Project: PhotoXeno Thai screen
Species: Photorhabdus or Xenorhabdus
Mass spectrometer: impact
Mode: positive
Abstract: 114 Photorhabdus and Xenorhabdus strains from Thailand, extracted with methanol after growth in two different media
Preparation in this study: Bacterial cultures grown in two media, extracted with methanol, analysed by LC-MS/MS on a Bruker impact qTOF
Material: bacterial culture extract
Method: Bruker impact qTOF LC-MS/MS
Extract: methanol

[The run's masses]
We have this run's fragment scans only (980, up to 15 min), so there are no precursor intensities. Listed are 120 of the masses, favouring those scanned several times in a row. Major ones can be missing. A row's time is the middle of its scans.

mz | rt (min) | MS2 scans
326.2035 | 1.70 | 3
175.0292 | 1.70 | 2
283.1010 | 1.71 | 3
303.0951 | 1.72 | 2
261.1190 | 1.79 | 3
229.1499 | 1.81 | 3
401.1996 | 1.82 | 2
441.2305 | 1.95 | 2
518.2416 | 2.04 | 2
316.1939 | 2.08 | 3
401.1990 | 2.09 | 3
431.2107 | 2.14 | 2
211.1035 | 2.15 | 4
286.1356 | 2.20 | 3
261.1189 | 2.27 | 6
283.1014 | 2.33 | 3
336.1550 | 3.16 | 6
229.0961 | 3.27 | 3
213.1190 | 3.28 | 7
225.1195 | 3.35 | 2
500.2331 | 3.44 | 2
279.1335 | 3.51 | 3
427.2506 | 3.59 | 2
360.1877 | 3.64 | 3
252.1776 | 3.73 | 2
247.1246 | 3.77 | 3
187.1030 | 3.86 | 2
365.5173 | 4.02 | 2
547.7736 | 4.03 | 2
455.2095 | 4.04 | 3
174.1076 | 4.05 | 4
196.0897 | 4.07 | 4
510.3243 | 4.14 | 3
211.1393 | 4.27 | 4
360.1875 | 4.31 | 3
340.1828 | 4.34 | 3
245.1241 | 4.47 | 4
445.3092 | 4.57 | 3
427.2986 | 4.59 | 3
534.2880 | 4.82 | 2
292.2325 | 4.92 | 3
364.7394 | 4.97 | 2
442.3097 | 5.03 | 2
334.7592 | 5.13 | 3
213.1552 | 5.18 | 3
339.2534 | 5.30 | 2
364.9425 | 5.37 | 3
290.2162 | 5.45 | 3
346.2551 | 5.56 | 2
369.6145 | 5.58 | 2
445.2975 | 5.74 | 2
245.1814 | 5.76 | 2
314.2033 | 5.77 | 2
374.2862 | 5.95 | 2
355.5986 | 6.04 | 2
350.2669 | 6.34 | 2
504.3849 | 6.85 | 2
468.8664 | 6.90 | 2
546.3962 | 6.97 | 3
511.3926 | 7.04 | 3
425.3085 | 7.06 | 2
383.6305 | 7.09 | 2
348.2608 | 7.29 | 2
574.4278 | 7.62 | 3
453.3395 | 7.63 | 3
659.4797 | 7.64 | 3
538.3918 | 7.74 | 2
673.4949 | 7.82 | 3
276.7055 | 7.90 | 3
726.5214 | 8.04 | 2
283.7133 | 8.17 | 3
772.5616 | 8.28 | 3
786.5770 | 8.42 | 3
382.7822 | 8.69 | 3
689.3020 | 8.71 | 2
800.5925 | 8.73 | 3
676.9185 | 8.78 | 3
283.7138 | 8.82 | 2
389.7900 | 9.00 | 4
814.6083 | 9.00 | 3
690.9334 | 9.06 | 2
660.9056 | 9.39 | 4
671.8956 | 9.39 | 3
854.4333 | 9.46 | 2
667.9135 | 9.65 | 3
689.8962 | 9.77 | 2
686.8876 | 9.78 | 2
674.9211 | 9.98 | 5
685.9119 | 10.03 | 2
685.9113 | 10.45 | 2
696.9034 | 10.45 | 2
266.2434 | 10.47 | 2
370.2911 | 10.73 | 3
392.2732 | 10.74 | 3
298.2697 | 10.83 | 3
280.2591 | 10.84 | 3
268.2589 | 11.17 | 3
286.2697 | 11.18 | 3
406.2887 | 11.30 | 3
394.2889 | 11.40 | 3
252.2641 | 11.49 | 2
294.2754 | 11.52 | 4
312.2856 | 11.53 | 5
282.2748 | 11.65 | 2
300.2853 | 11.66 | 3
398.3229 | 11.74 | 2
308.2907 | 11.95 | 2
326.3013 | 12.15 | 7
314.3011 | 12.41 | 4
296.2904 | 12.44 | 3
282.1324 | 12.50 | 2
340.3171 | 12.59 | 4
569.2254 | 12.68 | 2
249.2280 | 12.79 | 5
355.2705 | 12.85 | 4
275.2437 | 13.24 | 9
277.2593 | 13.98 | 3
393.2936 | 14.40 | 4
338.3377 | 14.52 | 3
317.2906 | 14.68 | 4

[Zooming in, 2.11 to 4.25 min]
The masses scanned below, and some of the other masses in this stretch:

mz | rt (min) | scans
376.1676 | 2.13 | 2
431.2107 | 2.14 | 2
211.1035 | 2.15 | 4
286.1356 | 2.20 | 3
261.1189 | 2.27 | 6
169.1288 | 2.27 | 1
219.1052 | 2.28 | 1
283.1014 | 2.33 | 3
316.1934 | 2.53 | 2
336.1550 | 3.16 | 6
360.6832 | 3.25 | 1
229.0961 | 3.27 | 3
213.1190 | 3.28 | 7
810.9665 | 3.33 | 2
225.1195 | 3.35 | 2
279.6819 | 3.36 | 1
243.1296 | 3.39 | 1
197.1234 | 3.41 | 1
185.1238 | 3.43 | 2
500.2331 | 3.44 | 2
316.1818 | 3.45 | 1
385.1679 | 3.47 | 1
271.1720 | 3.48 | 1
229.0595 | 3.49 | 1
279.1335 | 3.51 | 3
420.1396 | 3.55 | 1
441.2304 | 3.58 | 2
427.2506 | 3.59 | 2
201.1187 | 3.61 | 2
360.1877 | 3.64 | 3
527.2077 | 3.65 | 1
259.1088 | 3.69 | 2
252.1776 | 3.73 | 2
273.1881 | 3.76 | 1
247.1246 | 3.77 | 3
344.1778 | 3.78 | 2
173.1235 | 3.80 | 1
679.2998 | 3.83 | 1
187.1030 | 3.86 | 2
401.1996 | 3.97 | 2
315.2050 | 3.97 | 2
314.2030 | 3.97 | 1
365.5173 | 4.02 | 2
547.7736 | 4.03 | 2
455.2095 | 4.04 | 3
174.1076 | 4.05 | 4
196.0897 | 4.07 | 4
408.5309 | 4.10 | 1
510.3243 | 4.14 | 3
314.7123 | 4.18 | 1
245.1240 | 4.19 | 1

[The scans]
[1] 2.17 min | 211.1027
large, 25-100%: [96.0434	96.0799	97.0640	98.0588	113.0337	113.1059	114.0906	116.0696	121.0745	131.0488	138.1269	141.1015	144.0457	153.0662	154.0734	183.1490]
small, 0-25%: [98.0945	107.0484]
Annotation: By mass alone: 116.0696 C5H10NO2+, 113.1059 C6H13N2+, 98.0945 C6H12N+.

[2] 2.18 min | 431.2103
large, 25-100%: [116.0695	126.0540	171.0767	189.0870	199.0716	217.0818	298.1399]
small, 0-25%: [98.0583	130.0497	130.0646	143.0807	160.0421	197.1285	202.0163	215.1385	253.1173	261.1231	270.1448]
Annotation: Likely formula C18H30N4O8 ([M+H]+, ion C18H31N4O8+).
Assigned peaks: 298.1399: C13H20N3O5+; 253.1173: C12H17N2O4+; 217.0818: C8H13N2O5+; 215.1385: C10H19N2O3+; 199.0716: C8H11N2O4+; 197.1285: C10H17N2O2+; 189.0870: C7H13N2O4+; 171.0767: C7H11N2O3+; 143.0807: C6H11N2O2+; 130.0646: C9H8N+; 130.0497: C5H8NO3+; 126.0540: C6H8NO2+; 116.0695: C5H10NO2+

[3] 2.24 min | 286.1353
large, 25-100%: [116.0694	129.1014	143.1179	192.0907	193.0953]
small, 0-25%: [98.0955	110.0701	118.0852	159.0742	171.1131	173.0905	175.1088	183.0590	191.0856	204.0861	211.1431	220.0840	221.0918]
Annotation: By mass alone: 118.0852 C5H12NO2+, 116.0694 C5H10NO2+, 98.0955 C6H12N+.

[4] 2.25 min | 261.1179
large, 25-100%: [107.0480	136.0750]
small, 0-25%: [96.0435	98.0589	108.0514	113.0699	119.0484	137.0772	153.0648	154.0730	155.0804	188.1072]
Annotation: Likely cyclo(tyrosyl-prolyl), O=C1NC(Cc2ccc(O)cc2)C(=O)N2CCCC12 or a close isomer (C14H16N2O3, [M+H]+). Class: Carboxylic acids and derivatives.
Assigned peaks: 155.0804: C7H11N2O2+; 136.0750: C8H10NO+; 119.0484: C8H7O+; 113.0699: C5H9N2O+; 107.0480: C7H7O+; 98.0589: C5H8NO+

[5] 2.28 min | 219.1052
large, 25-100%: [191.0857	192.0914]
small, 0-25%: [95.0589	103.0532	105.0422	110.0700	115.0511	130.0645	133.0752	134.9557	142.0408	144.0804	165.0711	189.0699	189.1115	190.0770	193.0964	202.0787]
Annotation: Losses from the precursor: NH3 to 202.0787.

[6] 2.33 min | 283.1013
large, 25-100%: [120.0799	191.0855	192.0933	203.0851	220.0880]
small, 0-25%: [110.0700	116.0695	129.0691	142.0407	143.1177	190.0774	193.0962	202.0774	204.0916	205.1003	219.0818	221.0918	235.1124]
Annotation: Appears at about the same time as scan 4, and the two masses fit one molecule, C14H16N2O3, as [M+H]+ there and [M+Na]+ here. That would make the ion C14H16N2NaO3+.

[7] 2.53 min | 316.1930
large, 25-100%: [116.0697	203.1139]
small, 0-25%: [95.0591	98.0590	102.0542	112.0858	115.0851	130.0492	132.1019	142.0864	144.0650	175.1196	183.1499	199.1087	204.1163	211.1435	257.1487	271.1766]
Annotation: Likely formula C13H25N5O4 ([M+H]+, ion C13H26N5O4+).
Assigned peaks: 271.1766: C12H23N4O3+; 257.1487: C12H21N2O4+; 211.1435: C11H19N2O2+; 203.1139: C7H15N4O3+; 183.1499: C10H19N2O+; 144.0650: C6H10NO3+; 142.0864: C7H12NO2+; 132.1019: C6H14NO2+; 130.0492: C5H8NO3+; 116.0697: C5H10NO2+; 115.0851: C5H11N2O+; 112.0858: C5H10N3+; 102.0542: C4H8NO2+; 98.0590: C5H8NO+; 95.0591: C5H7N2+

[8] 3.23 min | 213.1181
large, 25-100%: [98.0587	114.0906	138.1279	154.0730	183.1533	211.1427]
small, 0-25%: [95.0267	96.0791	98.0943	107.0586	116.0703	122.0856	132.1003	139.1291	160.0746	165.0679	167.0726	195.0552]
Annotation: By mass alone: 138.1279 C9H16N+, 98.0943 C6H12N+.

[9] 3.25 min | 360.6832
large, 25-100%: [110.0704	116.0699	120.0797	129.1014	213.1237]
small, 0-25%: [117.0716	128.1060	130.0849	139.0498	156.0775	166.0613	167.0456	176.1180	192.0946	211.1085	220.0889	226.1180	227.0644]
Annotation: By mass alone: 116.0699 C5H10NO2+.

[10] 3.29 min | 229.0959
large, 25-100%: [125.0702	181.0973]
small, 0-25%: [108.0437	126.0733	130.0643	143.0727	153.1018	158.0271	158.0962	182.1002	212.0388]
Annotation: Formula candidates: C13H13N2O2+ 0.67. If C13H13N2O2+: assigned product ions: 158.0962 C11H12N+, 125.0702 C6H9N2O+.

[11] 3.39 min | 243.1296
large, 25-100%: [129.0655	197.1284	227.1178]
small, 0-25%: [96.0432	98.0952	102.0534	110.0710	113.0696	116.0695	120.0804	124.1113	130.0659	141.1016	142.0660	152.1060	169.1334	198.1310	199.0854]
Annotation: Likely formula C11H18N2O4 ([M+H]+, ion C11H19N2O4+). A better scan would help confirm this.
Assigned peaks: 197.1284: C10H17N2O2+; 169.1334: C9H17N2O+; 152.1060: C9H14NO+; 142.0660: C10H8N+; 141.1016: C7H13N2O+; 129.0655: C5H9N2O2+; 124.1113: C8H14N+; 120.0804: C8H10N+; 116.0695: C5H10NO2+; 113.0696: C5H9N2O+; 102.0534: C4H8NO2+; 98.0952: C6H12N+; 96.0432: C5H6NO+

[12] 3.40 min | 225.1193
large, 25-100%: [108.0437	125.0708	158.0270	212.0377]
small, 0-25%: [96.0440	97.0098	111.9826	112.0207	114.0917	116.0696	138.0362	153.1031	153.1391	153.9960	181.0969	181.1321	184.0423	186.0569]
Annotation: The ion is C11H17N2O3+. A better scan would help confirm this. Some main peaks are unassigned, so the spectrum may be mixed.

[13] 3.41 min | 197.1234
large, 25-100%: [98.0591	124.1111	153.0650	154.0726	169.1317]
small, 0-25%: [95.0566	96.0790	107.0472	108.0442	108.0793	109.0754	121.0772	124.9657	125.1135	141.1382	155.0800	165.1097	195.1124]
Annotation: By mass alone: 141.1382 C8H17N2+.

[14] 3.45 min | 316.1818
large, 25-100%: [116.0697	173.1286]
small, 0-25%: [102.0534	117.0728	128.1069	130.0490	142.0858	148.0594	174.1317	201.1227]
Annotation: Likely formula C14H25N3O5 ([M+H]+, ion C14H26N3O5+). Class: Carboxylic acids and derivatives.
Chance of each structure for C14H25N3O5 [M+H]+: Thr-Val-Pro, CC(C)C(NC(=O)C(N)C(C)O)C(=O)N1CCCC1C(=O)O (0.13); Ser-Ile-Pro, CCC(C)C(NC(=O)C(N)CO)C(=O)N1CCCC1C(=O)O (0.08); Ser-Leu-Pro, CC(C)CC(NC(=O)C(N)CO)C(=O)N1CCCC1C(=O)O (0.04); something else (0.75)
Assigned peaks: 173.1286: C8H17N2O2+; 148.0594: C5H10NO4+; 142.0858: C7H12NO2+; 130.0490: C5H8NO3+; 128.1069: C7H14NO+; 116.0697: C5H10NO2+; 102.0534: C4H8NO2+

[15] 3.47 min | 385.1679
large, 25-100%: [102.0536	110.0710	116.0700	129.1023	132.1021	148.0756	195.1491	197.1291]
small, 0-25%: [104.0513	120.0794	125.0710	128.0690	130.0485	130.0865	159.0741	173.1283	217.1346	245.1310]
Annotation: By mass alone: 116.0700 C5H10NO2+, 102.0536 C4H8NO2+. Formula candidates: C20H25N4O2S+ 0.15.

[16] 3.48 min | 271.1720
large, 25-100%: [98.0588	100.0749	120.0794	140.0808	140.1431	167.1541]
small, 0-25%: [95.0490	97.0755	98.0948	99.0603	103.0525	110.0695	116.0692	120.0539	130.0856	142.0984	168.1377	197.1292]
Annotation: By mass alone: 116.0692 C5H10NO2+, 98.0948 C6H12N+.

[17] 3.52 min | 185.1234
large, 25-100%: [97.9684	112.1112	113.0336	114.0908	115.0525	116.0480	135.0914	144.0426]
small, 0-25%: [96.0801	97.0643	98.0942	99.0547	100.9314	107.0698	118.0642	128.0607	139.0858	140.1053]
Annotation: By mass alone: 112.1112 C7H14N+.

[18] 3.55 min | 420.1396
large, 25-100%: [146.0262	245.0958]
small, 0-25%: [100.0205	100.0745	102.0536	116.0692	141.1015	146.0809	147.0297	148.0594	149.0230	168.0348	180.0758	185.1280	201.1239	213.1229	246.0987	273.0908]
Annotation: Likely formula C16H25N3O8S ([M+H]+, ion C16H26N3O8S+). A better scan would help confirm this.
Assigned peaks: 273.0908: C11H17N2O4S+; 213.1229: C10H17N2O3+; 185.1280: C9H17N2O2+; 180.0758: C8H10N3O2+; 149.0230: C8H5O3+; 148.0594: C5H10NO4+; 146.0809: C6H12NO3+; 146.0262: C5H8NO2S+; 141.1015: C7H13N2O+; 116.0692: C5H10NO2+; 102.0536: C4H8NO2+; 100.0745: C5H10NO+; 100.0205: C4H6NS+

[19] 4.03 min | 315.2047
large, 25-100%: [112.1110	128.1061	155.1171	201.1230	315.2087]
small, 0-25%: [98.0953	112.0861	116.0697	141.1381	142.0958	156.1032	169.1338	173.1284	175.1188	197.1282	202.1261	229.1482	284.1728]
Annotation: By mass alone: 141.1381 C8H17N2+, 116.0697 C5H10NO2+, 112.1110 C7H14N+, 98.0953 C6H12N+.

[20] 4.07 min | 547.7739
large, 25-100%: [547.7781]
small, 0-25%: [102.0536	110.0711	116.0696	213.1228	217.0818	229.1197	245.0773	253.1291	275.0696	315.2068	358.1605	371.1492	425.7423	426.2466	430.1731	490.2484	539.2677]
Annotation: By mass alone: 116.0696 C5H10NO2+, 102.0536 C4H8NO2+.

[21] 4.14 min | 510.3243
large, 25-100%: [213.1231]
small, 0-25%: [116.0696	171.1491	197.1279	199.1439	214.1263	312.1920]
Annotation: Likely CC(C)C(N)C(=O)NC(C(=O)NC(C(=O)N1CCCC1C(=O)N1CCCC1C(=O)O)C(C)C)C(C)C or a close isomer (C25H43N5O6, [M+H]+). Class: Polypeptides.
Assigned peaks: 312.1920: C15H26N3O4+; 213.1231: C10H17N2O3+; 199.1439: C10H19N2O2+; 171.1491: C9H19N2O+; 116.0696: C5H10NO2+

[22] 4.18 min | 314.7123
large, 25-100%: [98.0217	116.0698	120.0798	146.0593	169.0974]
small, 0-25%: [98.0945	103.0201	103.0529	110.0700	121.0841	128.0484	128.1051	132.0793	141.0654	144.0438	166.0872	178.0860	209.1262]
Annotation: By mass alone: 98.0945 C6H12N+.

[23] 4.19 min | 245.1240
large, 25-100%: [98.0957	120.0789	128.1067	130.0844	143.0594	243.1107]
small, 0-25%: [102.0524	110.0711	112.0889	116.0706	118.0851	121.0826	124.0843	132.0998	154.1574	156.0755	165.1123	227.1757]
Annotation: By mass alone: 118.0851 C5H12NO2+, 116.0706 C5H10NO2+, 98.0957 C6H12N+. Formula candidates: C14H17N2O2+ 0.10.

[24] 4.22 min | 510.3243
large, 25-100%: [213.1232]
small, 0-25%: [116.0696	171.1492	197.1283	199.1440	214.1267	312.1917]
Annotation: Likely CC(C)C(N)C(=O)NC(C(=O)NC(C(=O)N1CCCC1C(=O)N1CCCC1C(=O)O)C(C)C)C(C)C or a close isomer (C25H43N5O6, [M+H]+).
Assigned peaks: 312.1917: C15H26N3O4+; 213.1232: C10H17N2O3+; 199.1440: C10H19N2O2+; 171.1492: C9H19N2O+; 116.0696: C5H10NO2+

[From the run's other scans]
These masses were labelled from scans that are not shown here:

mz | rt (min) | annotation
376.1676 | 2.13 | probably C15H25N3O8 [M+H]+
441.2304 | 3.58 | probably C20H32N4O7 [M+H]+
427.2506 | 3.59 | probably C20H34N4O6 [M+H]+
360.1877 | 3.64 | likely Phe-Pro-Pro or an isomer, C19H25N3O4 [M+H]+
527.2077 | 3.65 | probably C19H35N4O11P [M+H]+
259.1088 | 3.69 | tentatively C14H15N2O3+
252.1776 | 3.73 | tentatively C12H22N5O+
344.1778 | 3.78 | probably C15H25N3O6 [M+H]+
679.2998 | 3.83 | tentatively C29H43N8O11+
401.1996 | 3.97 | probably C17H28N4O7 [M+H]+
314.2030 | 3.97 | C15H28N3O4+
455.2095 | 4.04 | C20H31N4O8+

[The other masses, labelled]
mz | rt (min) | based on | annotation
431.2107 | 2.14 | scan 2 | probably C18H30N4O8 [M+H]+
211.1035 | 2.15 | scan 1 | unassigned
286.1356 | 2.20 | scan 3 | unassigned
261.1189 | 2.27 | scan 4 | likely cyclo(tyrosyl-prolyl) or an isomer, C14H16N2O3 [M+H]+
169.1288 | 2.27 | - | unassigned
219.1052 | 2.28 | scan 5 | unassigned
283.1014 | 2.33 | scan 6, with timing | probably [M+Na]+ of the molecule that gives 261.1189 (likely cyclo(tyrosyl-prolyl) or an isomer)
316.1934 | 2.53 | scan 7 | probably C13H25N5O4 [M+H]+
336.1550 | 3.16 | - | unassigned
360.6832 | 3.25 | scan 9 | unassigned
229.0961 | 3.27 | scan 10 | unassigned
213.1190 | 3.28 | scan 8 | unassigned
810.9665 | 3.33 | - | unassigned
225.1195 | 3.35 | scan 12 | probably C11H17N2O3+ (the spectrum may be mixed)
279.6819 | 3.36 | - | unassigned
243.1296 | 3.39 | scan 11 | probably C11H18N2O4 [M+H]+
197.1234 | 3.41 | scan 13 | unassigned
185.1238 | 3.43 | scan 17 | unassigned
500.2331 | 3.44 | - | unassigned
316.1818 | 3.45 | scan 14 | probably C14H25N3O5 [M+H]+
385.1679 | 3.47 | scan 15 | unassigned
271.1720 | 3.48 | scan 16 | unassigned
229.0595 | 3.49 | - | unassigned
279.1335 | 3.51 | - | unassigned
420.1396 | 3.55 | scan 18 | probably C16H25N3O8S [M+H]+
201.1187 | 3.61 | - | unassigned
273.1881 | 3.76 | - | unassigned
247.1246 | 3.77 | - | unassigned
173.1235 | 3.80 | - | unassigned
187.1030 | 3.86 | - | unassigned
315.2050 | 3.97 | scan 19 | unassigned
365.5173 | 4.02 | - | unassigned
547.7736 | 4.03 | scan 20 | unassigned
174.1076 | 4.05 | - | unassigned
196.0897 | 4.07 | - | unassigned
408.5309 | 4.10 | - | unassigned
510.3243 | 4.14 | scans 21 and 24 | likely CC(C)C(N)C(=O)NC(C(=O)NC(C(=O)N1CCCC1C(=O)N1CCCC1C(=O)O)C(C)C)C(C)C or an isomer, C25H43N5O6 [M+H]+
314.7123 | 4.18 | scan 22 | unassigned
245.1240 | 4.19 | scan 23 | unassigned

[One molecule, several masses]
- At 2.27 min, 2 masses probably come from one molecule, likely cyclo(tyrosyl-prolyl) or an isomer (C14H16N2O3): 261.1189 [M+H]+ and 283.1014 [M+Na]+.